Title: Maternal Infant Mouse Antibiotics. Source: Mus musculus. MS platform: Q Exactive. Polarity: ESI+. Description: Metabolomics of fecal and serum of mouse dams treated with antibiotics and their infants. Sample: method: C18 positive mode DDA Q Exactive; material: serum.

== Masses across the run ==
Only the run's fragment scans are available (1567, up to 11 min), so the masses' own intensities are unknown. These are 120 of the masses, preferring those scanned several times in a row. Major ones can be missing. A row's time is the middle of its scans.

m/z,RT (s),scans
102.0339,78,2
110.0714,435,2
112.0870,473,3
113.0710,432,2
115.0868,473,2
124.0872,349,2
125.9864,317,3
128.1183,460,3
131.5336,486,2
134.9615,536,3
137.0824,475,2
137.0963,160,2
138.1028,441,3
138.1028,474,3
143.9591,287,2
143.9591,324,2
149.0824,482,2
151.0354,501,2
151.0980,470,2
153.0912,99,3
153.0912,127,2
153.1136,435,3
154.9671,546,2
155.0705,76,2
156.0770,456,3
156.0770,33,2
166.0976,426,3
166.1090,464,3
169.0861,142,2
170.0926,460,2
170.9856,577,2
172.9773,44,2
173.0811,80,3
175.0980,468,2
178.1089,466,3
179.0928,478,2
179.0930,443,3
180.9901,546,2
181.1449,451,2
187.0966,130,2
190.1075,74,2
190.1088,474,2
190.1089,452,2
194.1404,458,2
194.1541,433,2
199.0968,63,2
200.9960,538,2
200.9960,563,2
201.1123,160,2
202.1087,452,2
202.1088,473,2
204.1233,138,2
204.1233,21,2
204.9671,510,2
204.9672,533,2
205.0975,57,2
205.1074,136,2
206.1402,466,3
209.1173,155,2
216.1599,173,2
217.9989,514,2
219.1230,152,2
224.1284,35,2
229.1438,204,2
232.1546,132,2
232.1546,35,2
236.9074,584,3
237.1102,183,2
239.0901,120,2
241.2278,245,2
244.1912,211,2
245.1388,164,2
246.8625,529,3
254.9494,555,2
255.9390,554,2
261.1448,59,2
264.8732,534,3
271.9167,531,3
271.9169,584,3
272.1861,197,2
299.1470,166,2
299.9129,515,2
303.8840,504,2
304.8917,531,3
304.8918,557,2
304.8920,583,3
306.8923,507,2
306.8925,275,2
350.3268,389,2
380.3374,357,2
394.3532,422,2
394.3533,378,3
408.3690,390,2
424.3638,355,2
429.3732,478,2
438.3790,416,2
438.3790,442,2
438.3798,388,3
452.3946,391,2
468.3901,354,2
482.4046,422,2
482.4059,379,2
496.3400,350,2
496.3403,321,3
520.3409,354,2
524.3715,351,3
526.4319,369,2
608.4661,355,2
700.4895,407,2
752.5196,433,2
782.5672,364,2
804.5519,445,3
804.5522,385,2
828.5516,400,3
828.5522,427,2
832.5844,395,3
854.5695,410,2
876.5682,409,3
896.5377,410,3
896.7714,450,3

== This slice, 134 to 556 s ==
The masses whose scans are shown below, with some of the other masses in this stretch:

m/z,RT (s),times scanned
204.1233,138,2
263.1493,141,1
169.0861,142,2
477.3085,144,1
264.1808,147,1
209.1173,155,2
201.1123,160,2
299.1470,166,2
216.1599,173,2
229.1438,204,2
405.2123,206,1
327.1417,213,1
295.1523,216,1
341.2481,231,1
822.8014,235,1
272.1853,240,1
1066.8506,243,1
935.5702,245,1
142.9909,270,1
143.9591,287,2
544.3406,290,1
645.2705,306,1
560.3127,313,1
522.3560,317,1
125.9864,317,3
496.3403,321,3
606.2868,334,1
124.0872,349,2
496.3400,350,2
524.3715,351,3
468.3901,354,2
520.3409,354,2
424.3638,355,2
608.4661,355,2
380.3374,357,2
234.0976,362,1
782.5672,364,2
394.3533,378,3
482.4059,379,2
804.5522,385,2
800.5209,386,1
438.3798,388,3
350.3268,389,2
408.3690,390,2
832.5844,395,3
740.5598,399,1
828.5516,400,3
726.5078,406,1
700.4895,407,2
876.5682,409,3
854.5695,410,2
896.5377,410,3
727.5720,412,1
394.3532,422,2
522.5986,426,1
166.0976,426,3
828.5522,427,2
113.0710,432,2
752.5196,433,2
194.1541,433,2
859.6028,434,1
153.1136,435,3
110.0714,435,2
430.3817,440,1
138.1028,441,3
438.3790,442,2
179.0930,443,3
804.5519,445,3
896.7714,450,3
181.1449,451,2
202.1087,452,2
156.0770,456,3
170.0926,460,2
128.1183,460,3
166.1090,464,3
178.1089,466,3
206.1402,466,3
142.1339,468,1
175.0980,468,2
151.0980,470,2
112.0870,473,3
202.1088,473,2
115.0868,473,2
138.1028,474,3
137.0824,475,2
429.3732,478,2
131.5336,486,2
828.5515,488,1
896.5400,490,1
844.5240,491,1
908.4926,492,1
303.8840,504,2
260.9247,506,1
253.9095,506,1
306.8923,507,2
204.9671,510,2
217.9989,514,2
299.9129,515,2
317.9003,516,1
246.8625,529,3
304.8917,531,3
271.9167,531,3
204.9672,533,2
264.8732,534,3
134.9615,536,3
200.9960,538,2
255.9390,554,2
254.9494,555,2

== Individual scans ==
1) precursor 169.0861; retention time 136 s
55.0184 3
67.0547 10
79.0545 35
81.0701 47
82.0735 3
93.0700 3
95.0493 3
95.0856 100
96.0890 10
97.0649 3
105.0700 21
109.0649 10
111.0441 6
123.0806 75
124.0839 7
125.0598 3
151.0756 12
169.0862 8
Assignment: Level 3: related to the [M+H]+ ion of Terrein, CCCC1CC(=O)C(=O)C1=O, with +CH2 (+14.0157 Da). So [M+H]+ of C9H12O3. Suggests one more CH2 (methylated form or homolog). The formula is firmer than the structure.
Assigned peaks:
- 55.0184 C3H3O+
- 67.0547 C5H7+
- 79.0545 C6H7+
- 81.0701 C6H9+
- 93.0700 C7H9+
- 95.0493 C6H7O+
- 95.0856 C7H11+
- 97.0649 C6H9O+
- 105.0700 C8H9+
- 109.0649 C7H9O+
- 111.0441 C6H7O2+
- 123.0806 C8H11O+
- 125.0598 C7H9O2+
- 151.0756 C9H11O2+
- 169.0862 C9H13O3+ precursor

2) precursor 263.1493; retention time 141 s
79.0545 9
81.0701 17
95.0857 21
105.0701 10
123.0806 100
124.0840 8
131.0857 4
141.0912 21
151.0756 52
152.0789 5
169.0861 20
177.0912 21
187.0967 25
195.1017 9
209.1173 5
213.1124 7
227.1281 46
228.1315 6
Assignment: C12H23O6+; most likely C12H22O6 as [M+H]+. No structure assigned. Estimated probability 0.97.
Assigned peaks:
- 79.0545 C6H7+
- 81.0701 C6H9+
- 95.0857 C7H11+
- 105.0701 C8H9+
- 123.0806 C8H11O+
- 141.0912 C8H13O2+
- 151.0756 C9H11O2+
- 169.0861 C9H13O3+
- 177.0912 C11H13O2+
- 187.0967 C9H15O4+
- 195.1017 C11H15O3+
- 209.1173 C12H17O3+
- 213.1124 C11H17O4+
- 227.1281 C12H19O4+

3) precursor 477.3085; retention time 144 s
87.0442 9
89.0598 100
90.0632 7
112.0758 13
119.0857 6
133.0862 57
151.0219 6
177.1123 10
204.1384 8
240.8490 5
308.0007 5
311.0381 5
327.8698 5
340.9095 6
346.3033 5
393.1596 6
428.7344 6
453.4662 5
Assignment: Low-mass fragments fit 133.0862 C6H13O3+, 119.0857 C9H11+, 112.0758 C6H10NO+, 89.0598 C4H9O2+, 87.0442 C4H7O2+.

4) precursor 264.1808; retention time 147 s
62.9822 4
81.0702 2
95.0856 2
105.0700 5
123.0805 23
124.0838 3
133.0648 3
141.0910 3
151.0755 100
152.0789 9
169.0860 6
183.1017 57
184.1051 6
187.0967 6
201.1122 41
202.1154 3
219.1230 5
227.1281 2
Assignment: C12H26NO5+; most likely C12H22O5 as [M+NH4]+. No structure assigned. Estimated probability 0.99.
Assigned peaks:
- 105.0700 C8H9+
- 123.0805 C8H11O+
- 151.0755 C9H11O2+
- 169.0860 C9H13O3+
- 183.1017 C10H15O3+
- 187.0967 C9H15O4+
- 201.1122 C10H17O4+
- 219.1230 C10H19O5+

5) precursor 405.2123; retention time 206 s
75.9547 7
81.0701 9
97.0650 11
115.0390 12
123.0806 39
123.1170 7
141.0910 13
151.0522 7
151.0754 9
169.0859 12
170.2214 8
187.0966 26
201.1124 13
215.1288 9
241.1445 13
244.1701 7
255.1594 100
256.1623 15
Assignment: Ion formula probably C19H33O9+. Estimated probability 0.60.
Assigned peaks:
- 81.0701 C6H9+
- 97.0650 C6H9O+
- 115.0390 C5H7O3+
- 123.0806 C8H11O+
- 123.1170 C9H15+
- 141.0910 C8H13O2+
- 151.0754 C9H11O2+
- 169.0859 C9H13O3+
- 187.0966 C9H15O4+
- 201.1124 C10H17O4+
- 215.1288 C11H19O4+
- 241.1445 C13H21O4+
- 255.1594 C14H23O4+

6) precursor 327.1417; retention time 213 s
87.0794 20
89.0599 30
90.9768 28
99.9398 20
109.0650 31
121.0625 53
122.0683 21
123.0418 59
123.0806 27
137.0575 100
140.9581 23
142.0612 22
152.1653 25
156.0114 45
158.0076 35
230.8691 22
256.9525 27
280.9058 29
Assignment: Ion formula probably C14H24NaO7+. A better scan would help confirm this.

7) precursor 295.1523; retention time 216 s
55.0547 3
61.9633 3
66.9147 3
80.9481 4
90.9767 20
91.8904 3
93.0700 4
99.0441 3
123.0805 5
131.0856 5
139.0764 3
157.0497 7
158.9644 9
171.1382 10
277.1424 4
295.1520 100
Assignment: Ion formula probably C14H24NaO5+. Another ion of the same compound would help confirm this. Estimated probability 0.77.
Assigned peaks:
- 55.0547 C4H7+
- 93.0700 C7H9+
- 99.0441 C5H7O2+
- 123.0805 C8H11O+
- 131.0856 C10H11+
- 139.0764 C8H11O2+
- 157.0497 C7H9O4+
- 171.1382 C10H19O2+
- 277.1424 C14H22NaO4+
- 295.1520 C14H24NaO5+ precursor

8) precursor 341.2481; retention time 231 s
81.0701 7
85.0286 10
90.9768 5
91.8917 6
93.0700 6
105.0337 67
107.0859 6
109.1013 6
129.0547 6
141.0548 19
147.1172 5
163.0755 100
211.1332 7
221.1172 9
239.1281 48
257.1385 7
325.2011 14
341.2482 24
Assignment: The ion is C23H33O2+. A better scan would help confirm this. Estimated probability 0.98.
Possible structures for C23H36O4 [M+H-2H2O]+ (probability):
- Nor-3k, 7a-COOH, CC(CC(=O)O)C1CCC2C3C(O)CC4CC(=O)CCC4(C)C3CCC12C (0.26)
- CC(CC(=O)O)C1CCC2C3C=CC4CC(O)CCC4(C)C3CC(O)C12C (0.05)
- none of these (0.69)
Assigned peaks:
- 81.0701 C6H9+
- 85.0286 C4H5O2+
- 93.0700 C7H9+
- 105.0337 C7H5O+
- 107.0859 C8H11+
- 109.1013 C8H13+
- 147.1172 C11H15+
- 163.0755 C10H11O2+
- 341.2482 C23H33O2+ precursor

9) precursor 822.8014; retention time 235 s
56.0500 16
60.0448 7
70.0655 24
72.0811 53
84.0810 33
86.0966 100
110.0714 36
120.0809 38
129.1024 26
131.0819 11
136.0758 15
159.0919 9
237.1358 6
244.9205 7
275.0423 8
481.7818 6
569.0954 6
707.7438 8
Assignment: Low-mass fragments fit 159.0919 C10H11N2+, 136.0758 C8H10NO+, 131.0819 C5H11N2O2+, 129.1024 C6H13N2O+, 120.0809 C8H10N+, 110.0714 C5H8N3+, 86.0966 C5H12N+, 84.0810 C5H10N+, 72.0811 C4H10N+, 70.0655 C4H8N+, 60.0448 C2H6NO+, 56.0500 C3H6N+.

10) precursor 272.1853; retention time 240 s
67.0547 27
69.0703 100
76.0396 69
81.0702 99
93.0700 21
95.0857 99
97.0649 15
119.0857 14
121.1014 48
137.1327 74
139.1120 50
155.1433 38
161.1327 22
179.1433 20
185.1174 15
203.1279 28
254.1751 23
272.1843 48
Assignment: A weak lead: FA 12:1;O amide of glycine, C14H25NO4, [M+H]+. Estimated probability 0.62.
Assigned peaks:
- 67.0547 C5H7+
- 69.0703 C5H9+
- 76.0396 C2H6NO2+
- 81.0702 C6H9+
- 93.0700 C7H9+
- 95.0857 C7H11+
- 97.0649 C6H9O+
- 119.0857 C9H11+
- 121.1014 C9H13+
- 137.1327 C10H17+
- 139.1120 C9H15O+
- 155.1433 C10H19O+
- 161.1327 C12H17+
- 179.1433 C12H19O+
- 185.1174 C10H17O3+
- 203.1279 C10H19O4+
- 254.1751 C14H24NO3+
- 272.1843 C14H26NO4+ precursor

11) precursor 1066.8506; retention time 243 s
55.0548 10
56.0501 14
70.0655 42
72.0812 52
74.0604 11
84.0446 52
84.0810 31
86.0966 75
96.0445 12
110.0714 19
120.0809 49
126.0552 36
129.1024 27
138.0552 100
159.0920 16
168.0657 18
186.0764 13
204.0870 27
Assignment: Low-mass fragments fit 168.0657 C8H10NO3+, 159.0920 C10H11N2+, 138.0552 C7H8NO2+, 129.1024 C6H13N2O+, 126.0552 C6H8NO2+, 120.0809 C8H10N+, 110.0714 C5H8N3+, 96.0445 C5H6NO+, 86.0966 C5H12N+, 84.0810 C5H10N+, 84.0446 C4H6NO+, 74.0604 C3H8NO+, 72.0812 C4H10N+, 70.0655 C4H8N+.

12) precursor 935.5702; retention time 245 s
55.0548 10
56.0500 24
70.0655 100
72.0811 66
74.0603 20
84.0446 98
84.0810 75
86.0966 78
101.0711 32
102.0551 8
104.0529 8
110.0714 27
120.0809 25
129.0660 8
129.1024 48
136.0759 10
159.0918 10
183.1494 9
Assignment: Low-mass fragments fit 159.0918 C10H11N2+, 136.0759 C8H10NO+, 129.1024 C6H13N2O+, 129.0660 C5H9N2O2+, 120.0809 C8H10N+, 110.0714 C5H8N3+, 102.0551 C4H8NO2+, 101.0711 C4H9N2O+, 86.0966 C5H12N+, 84.0810 C5H10N+, 84.0446 C4H6NO+, 74.0603 C3H8NO+, 72.0811 C4H10N+, 70.0655 C4H8N+, 56.0500 C3H6N+, 55.0548 C4H7+.

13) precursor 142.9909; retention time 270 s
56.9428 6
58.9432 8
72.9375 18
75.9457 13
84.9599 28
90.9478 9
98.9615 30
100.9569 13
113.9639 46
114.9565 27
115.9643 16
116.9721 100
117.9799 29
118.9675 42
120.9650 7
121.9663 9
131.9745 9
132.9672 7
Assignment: Likely inorganic or metal-containing ion. Estimated probability 0.65.

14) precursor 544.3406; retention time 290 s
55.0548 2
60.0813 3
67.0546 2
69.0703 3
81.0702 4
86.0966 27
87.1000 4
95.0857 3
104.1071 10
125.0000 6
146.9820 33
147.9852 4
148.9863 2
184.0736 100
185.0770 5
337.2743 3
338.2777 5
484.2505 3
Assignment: Low-mass fragments fit 104.1071 C5H14NO+, 86.0966 C5H12N+.

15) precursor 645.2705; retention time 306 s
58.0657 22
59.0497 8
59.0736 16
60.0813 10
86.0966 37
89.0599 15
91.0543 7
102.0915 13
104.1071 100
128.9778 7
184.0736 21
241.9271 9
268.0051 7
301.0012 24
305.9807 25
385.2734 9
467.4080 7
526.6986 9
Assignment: Low-mass fragments fit 104.1071 C5H14NO+, 102.0915 C5H12NO+, 91.0543 C7H7+, 89.0599 C4H9O2+, 86.0966 C5H12N+, 60.0813 C3H10N+, 59.0497 C3H7O+, 58.0657 C3H8N+.

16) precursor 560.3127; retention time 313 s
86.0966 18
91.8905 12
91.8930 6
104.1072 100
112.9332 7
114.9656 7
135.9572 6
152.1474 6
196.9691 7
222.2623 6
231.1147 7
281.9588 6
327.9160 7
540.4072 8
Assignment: Low-mass fragments fit 104.1072 C5H14NO+, 86.0966 C5H12N+.

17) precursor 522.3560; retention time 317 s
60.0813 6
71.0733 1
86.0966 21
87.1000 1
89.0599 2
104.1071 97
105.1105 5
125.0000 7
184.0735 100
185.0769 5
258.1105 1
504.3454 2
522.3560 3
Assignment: Fragments are those of a lysophosphatidylcholine. Mass fits LPC 18:1, C26H52NO7P, as [M+H]+.
Assigned peaks:
- 60.0813 C3H10N+
- 86.0966 C5H12N+
- 104.1071 C5H14NO+
- 125.0000 C2H6O4P+
- 184.0735 C5H15NO4P+
- 522.3560 C26H53NO7P+ precursor

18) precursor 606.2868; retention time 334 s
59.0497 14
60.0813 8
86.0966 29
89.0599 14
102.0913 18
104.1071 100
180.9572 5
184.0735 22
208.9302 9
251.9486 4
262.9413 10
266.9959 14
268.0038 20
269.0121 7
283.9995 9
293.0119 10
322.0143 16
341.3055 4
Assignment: Low-mass fragments fit 104.1071 C5H14NO+, 102.0913 C5H12NO+, 89.0599 C4H9O2+, 86.0966 C5H12N+, 60.0813 C3H10N+, 59.0497 C3H7O+.

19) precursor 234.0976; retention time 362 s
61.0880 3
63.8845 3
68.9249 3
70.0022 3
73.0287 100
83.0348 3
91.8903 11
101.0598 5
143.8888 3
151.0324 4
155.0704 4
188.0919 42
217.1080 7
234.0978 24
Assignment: C9H16NO6+; most likely C9H15NO6 as [M+H]+. No structure assigned. Estimated probability 0.85. Likely class: Carboxylic acids and derivatives.
Possible structures for C9H15NO6 [M+H]+ (probability):
- 2-[bis(2-formyloxyethyl)amino]ethyl formate, O=COCCN(CCOC=O)CCOC=O (0.46)
- 3-[bis(2-formyloxyethyl)amino]propanoic acid, O=COCCN(CCOC=O)CCC(=O)O (0.04)
- none of these (0.50)
Assigned peaks:
- 73.0287 C3H5O2+
- 101.0598 C5H9O2+
- 155.0704 C8H11O3+
- 188.0919 C8H14NO4+
- 234.0978 C9H16NO6+ precursor

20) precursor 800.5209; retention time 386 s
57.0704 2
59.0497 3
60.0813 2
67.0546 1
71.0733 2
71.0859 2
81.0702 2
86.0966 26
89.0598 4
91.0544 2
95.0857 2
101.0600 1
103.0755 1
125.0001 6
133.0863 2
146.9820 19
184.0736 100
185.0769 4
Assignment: Ion formula probably C44H76NNaO8P+. Estimated probability 0.81.
Assigned peaks:
- 86.0966 C5H12N+
- 146.9820 C2H5NaO4P+

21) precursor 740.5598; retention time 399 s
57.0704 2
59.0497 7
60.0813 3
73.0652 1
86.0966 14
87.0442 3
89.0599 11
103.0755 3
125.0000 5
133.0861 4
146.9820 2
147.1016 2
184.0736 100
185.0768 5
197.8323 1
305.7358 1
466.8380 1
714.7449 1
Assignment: Probably PC O-34:4, C42H78NO7P, as [M+H]+. Estimated probability 0.86.
Assigned peaks:
- 59.0497 C3H7O+
- 86.0966 C5H12N+
- 125.0000 C2H6O4P+
- 184.0736 C5H15NO4P+

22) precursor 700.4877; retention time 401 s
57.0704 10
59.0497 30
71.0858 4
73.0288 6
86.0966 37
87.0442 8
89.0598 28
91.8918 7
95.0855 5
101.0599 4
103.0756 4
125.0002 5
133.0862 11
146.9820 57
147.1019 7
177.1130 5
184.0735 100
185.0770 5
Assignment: Ion formula probably C36H72NNaO8P+. Estimated probability 0.85. Likely class: Glycerophospholipids.
Assigned peaks:
- 57.0704 C4H9+
- 59.0497 C3H7O+
- 71.0858 C5H11+
- 73.0288 C3H5O2+
- 86.0966 C5H12N+
- 87.0442 C4H7O2+
- 95.0855 C7H11+
- 101.0599 C5H9O2+
- 103.0756 C5H11O2+
- 146.9820 C2H5NaO4P+
- 147.1019 C7H15O3+

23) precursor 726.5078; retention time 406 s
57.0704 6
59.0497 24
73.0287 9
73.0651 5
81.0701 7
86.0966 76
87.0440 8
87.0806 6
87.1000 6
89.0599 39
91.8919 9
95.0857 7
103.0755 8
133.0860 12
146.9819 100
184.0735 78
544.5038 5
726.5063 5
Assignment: Probably PC 30:1, C38H74NO8P, as [M+Na]+. Estimated probability 0.75.
Assigned peaks:
- 57.0704 C4H9+
- 59.0497 C3H7O+
- 73.0287 C3H5O2+
- 73.0651 C4H9O+
- 81.0701 C6H9+
- 86.0966 C5H12N+
- 87.0440 C4H7O2+
- 87.0806 C5H11O+
- 95.0857 C7H11+
- 103.0755 C5H11O2+
- 146.9819 C2H5NaO4P+
- 726.5063 C38H74NNaO8P+ precursor

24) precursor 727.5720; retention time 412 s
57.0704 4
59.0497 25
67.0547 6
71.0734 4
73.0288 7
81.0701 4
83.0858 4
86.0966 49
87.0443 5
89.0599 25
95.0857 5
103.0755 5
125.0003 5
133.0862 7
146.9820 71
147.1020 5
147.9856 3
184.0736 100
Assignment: Ion formula probably C39H81N2NaO6P+. Another ion of the same compound would help confirm this. Estimated probability 0.76.
Assigned peaks:
- 57.0704 C4H9+
- 59.0497 C3H7O+
- 67.0547 C5H7+
- 73.0288 C3H5O2+
- 81.0701 C6H9+
- 83.0858 C6H11+
- 86.0966 C5H12N+
- 87.0443 C4H7O2+
- 95.0857 C7H11+
- 103.0755 C5H11O2+
- 146.9820 C2H5NaO4P+
- 147.1020 C7H15O3+

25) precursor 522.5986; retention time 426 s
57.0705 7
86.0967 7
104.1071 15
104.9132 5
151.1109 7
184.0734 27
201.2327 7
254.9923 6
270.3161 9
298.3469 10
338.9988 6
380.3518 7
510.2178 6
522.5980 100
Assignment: Low-mass fragments fit 104.1071 C5H14NO+, 86.0967 C5H12N+.

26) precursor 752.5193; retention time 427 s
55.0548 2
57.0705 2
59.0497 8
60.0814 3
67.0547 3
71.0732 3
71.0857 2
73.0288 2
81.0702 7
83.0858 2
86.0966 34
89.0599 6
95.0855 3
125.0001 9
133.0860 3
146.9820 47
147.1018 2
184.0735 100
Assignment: Low-mass fragments fit 89.0599 C4H9O2+, 86.0966 C5H12N+, 81.0702 C6H9+, 59.0497 C3H7O+. Ranked ion formulas (unconfirmed): C40H76NNaO8P+ 0.16.

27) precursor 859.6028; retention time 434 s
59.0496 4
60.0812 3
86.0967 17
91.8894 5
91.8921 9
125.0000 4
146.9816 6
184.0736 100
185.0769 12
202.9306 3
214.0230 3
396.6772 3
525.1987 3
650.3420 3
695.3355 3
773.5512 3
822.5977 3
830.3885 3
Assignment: A weak lead: PC 42:8, C50H84NO8P, [M+H]+. What was isolated is the M+1 isotope of that ion. Estimated probability 0.69.

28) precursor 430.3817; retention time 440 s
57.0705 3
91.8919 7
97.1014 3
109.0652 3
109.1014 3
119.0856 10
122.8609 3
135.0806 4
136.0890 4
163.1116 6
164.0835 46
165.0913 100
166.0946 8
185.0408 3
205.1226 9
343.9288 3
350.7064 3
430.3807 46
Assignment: Low-mass fragments fit 165.0913 C10H13O2+, 163.1116 C11H15O+, 119.0856 C9H11+. Ranked ion formulas (unconfirmed): C26H53ClNO+ 0.14.

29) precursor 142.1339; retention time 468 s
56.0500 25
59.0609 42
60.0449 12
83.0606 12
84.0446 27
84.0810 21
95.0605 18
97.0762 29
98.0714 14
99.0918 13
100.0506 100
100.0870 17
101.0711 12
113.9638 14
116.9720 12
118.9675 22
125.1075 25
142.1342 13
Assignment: The ion is C7H16N3+.

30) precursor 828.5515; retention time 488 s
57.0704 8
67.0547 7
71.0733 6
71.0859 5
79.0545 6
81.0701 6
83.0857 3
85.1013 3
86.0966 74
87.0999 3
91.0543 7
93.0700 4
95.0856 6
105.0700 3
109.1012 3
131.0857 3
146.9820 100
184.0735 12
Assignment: Probably PC 38:6, C46H80NO8P, as [M+Na]+. Estimated probability 0.83.
Assigned peaks:
- 57.0704 C4H9+
- 67.0547 C5H7+
- 71.0859 C5H11+
- 79.0545 C6H7+
- 81.0701 C6H9+
- 86.0966 C5H12N+
- 91.0543 C7H7+
- 95.0856 C7H11+
- 146.9820 C2H5NaO4P+

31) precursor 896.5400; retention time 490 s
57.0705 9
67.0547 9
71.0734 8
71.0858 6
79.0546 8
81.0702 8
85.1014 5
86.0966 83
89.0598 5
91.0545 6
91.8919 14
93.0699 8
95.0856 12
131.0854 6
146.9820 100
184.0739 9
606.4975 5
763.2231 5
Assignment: Low-mass fragments fit 131.0854 C10H11+, 95.0856 C7H11+, 93.0699 C7H9+, 91.0545 C7H7+, 86.0966 C5H12N+, 81.0702 C6H9+, 79.0546 C6H7+, 71.0858 C5H11+, 67.0547 C5H7+.

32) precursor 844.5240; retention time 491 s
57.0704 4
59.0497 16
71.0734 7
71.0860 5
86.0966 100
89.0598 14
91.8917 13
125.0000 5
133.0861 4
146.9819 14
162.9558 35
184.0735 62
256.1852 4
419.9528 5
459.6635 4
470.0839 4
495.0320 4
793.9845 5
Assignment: Elutes with scan 30, and together they fit one molecule, C46H80NO8P, as [M+Na]+ there and [M+K]+ here. From this scan alone: Low-mass fragments fit 89.0598 C4H9O2+, 86.0966 C5H12N+, 71.0860 C5H11+, 59.0497 C3H7O+.

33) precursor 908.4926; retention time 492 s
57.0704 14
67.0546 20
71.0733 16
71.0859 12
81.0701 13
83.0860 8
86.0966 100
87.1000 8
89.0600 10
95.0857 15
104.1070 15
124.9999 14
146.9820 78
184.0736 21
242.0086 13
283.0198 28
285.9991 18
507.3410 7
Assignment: Low-mass fragments fit 104.1070 C5H14NO+, 95.0857 C7H11+, 89.0600 C4H9O2+, 86.0966 C5H12N+, 83.0860 C6H11+, 81.0701 C6H9+, 71.0859 C5H11+, 67.0546 C5H7+, 57.0704 C4H9+.

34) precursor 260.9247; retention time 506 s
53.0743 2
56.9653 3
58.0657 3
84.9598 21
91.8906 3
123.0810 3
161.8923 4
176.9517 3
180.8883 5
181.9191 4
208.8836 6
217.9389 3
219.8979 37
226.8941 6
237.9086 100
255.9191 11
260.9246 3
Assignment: Likely inorganic or metal-containing ion. Estimated probability 0.80.

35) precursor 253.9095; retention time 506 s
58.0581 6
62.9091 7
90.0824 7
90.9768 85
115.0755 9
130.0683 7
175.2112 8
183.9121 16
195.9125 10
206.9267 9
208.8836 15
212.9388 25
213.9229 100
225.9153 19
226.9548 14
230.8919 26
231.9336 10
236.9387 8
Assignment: Likely inorganic or metal-containing ion. Estimated probability 0.80.

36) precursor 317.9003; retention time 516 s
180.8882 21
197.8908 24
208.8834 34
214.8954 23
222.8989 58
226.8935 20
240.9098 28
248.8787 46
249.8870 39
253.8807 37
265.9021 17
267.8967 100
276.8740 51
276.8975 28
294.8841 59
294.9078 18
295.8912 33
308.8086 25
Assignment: Likely inorganic or metal-containing ion. Estimated probability 0.80.

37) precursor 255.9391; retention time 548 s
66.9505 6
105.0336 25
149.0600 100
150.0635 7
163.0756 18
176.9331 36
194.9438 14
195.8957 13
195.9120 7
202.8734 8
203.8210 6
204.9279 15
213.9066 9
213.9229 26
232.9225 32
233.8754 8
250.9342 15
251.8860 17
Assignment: Likely inorganic or metal-containing ion. Estimated probability 0.80.

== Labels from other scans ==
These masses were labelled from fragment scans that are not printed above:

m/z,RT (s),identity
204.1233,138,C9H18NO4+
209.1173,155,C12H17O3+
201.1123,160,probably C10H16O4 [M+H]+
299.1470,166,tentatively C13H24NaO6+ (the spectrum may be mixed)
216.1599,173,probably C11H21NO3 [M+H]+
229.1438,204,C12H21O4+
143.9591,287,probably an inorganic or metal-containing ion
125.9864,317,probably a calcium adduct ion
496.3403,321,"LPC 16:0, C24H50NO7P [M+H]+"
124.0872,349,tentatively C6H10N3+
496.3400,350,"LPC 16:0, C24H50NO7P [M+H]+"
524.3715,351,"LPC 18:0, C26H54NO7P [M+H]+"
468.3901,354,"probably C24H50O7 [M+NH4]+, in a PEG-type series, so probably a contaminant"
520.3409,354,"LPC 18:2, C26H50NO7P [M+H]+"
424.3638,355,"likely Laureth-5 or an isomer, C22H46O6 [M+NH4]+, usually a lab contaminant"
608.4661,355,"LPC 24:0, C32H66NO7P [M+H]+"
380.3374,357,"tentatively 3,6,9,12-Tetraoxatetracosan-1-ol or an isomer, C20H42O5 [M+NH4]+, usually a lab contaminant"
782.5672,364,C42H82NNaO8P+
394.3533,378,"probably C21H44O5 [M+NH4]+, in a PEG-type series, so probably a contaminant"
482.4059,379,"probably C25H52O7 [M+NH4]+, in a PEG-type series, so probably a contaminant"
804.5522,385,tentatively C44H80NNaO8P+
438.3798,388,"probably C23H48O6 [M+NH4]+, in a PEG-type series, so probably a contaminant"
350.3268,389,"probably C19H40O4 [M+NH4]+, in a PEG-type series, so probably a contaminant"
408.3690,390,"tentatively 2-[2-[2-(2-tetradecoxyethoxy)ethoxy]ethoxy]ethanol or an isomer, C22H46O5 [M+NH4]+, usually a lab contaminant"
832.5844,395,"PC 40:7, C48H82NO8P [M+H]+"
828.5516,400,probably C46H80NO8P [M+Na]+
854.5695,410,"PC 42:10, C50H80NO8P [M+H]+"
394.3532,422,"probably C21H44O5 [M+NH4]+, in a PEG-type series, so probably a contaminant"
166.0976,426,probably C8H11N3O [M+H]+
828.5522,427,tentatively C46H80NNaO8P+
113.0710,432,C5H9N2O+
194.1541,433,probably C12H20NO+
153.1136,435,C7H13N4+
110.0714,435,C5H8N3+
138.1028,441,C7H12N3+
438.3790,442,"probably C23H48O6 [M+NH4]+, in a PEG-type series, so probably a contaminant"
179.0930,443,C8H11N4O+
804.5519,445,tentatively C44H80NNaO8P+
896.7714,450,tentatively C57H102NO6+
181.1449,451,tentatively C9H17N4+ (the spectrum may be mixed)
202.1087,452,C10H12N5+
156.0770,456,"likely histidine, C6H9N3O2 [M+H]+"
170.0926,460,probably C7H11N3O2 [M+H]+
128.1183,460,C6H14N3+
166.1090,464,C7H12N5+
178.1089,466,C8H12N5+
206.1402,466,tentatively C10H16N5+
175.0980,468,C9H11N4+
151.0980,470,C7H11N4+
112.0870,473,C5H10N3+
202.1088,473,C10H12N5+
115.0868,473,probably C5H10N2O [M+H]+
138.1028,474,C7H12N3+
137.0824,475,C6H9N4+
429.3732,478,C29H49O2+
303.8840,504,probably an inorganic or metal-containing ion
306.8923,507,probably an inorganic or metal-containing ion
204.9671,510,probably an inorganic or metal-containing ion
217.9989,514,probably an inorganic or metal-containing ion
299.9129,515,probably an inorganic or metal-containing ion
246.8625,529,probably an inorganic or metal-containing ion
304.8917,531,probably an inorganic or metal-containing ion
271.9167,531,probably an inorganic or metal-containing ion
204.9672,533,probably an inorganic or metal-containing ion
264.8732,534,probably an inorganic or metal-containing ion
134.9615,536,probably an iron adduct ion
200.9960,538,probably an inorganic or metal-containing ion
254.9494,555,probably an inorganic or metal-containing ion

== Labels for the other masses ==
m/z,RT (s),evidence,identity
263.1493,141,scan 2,probably C12H22O6 [M+H]+
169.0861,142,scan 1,probably C9H12O3 [M+H]+
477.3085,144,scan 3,no label
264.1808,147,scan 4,probably C12H22O5 [M+NH4]+
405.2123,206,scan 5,tentatively C19H33O9+
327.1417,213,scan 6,tentatively C14H24NaO7+
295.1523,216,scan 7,tentatively C14H24NaO5+
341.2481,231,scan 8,probably C23H33O2+
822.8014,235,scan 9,no label
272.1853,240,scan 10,"tentatively FA 12:1;O amide of glycine, C14H25NO4 [M+H]+"
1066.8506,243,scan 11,no label
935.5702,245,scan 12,no label
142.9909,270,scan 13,probably an inorganic or metal-containing ion
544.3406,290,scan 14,no label
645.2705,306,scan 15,no label
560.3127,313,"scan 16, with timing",probably [M+K]+ of the molecule that gives 522.3560 (LPC 18:1)
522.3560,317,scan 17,"LPC 18:1, C26H52NO7P [M+H]+"
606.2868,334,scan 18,no label
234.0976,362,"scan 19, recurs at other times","probably C9H15NO6 [M+H]+ (perhaps background, or a peak's tail)"
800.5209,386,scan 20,tentatively C44H76NNaO8P+
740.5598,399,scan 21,"likely PC O-34:4, C42H78NO7P [M+H]+"
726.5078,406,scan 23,"likely PC 30:1, C38H74NO8P [M+Na]+"
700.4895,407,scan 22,tentatively C36H72NNaO8P+
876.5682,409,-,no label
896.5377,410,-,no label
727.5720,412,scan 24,tentatively C39H81N2NaO6P+
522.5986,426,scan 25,no label
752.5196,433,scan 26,no label
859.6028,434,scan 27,perhaps an isotope peak of C50H85NO8P+
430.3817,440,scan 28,no label
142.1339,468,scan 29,probably C7H16N3+
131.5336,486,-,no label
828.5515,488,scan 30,"likely PC 38:6, C46H80NO8P [M+Na]+"
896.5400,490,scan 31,no label
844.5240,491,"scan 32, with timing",probably [M+K]+ of the molecule that gives 828.5515 (likely PC 38:6)
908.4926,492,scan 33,no label
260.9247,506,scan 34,probably an inorganic or metal-containing ion
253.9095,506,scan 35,probably an inorganic or metal-containing ion
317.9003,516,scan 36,probably an inorganic or metal-containing ion
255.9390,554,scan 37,probably an inorganic or metal-containing ion

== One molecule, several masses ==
- At 317 s, 2 masses probably come from one molecule, LPC 18:1 (C26H52NO7P): 522.3560 [M+H]+ and 560.3127 [M+K]+.
- At 488 s, 2 masses probably come from one molecule, likely PC 38:6 (C46H80NO8P): 828.5515 [M+Na]+ and 844.5240 [M+K]+.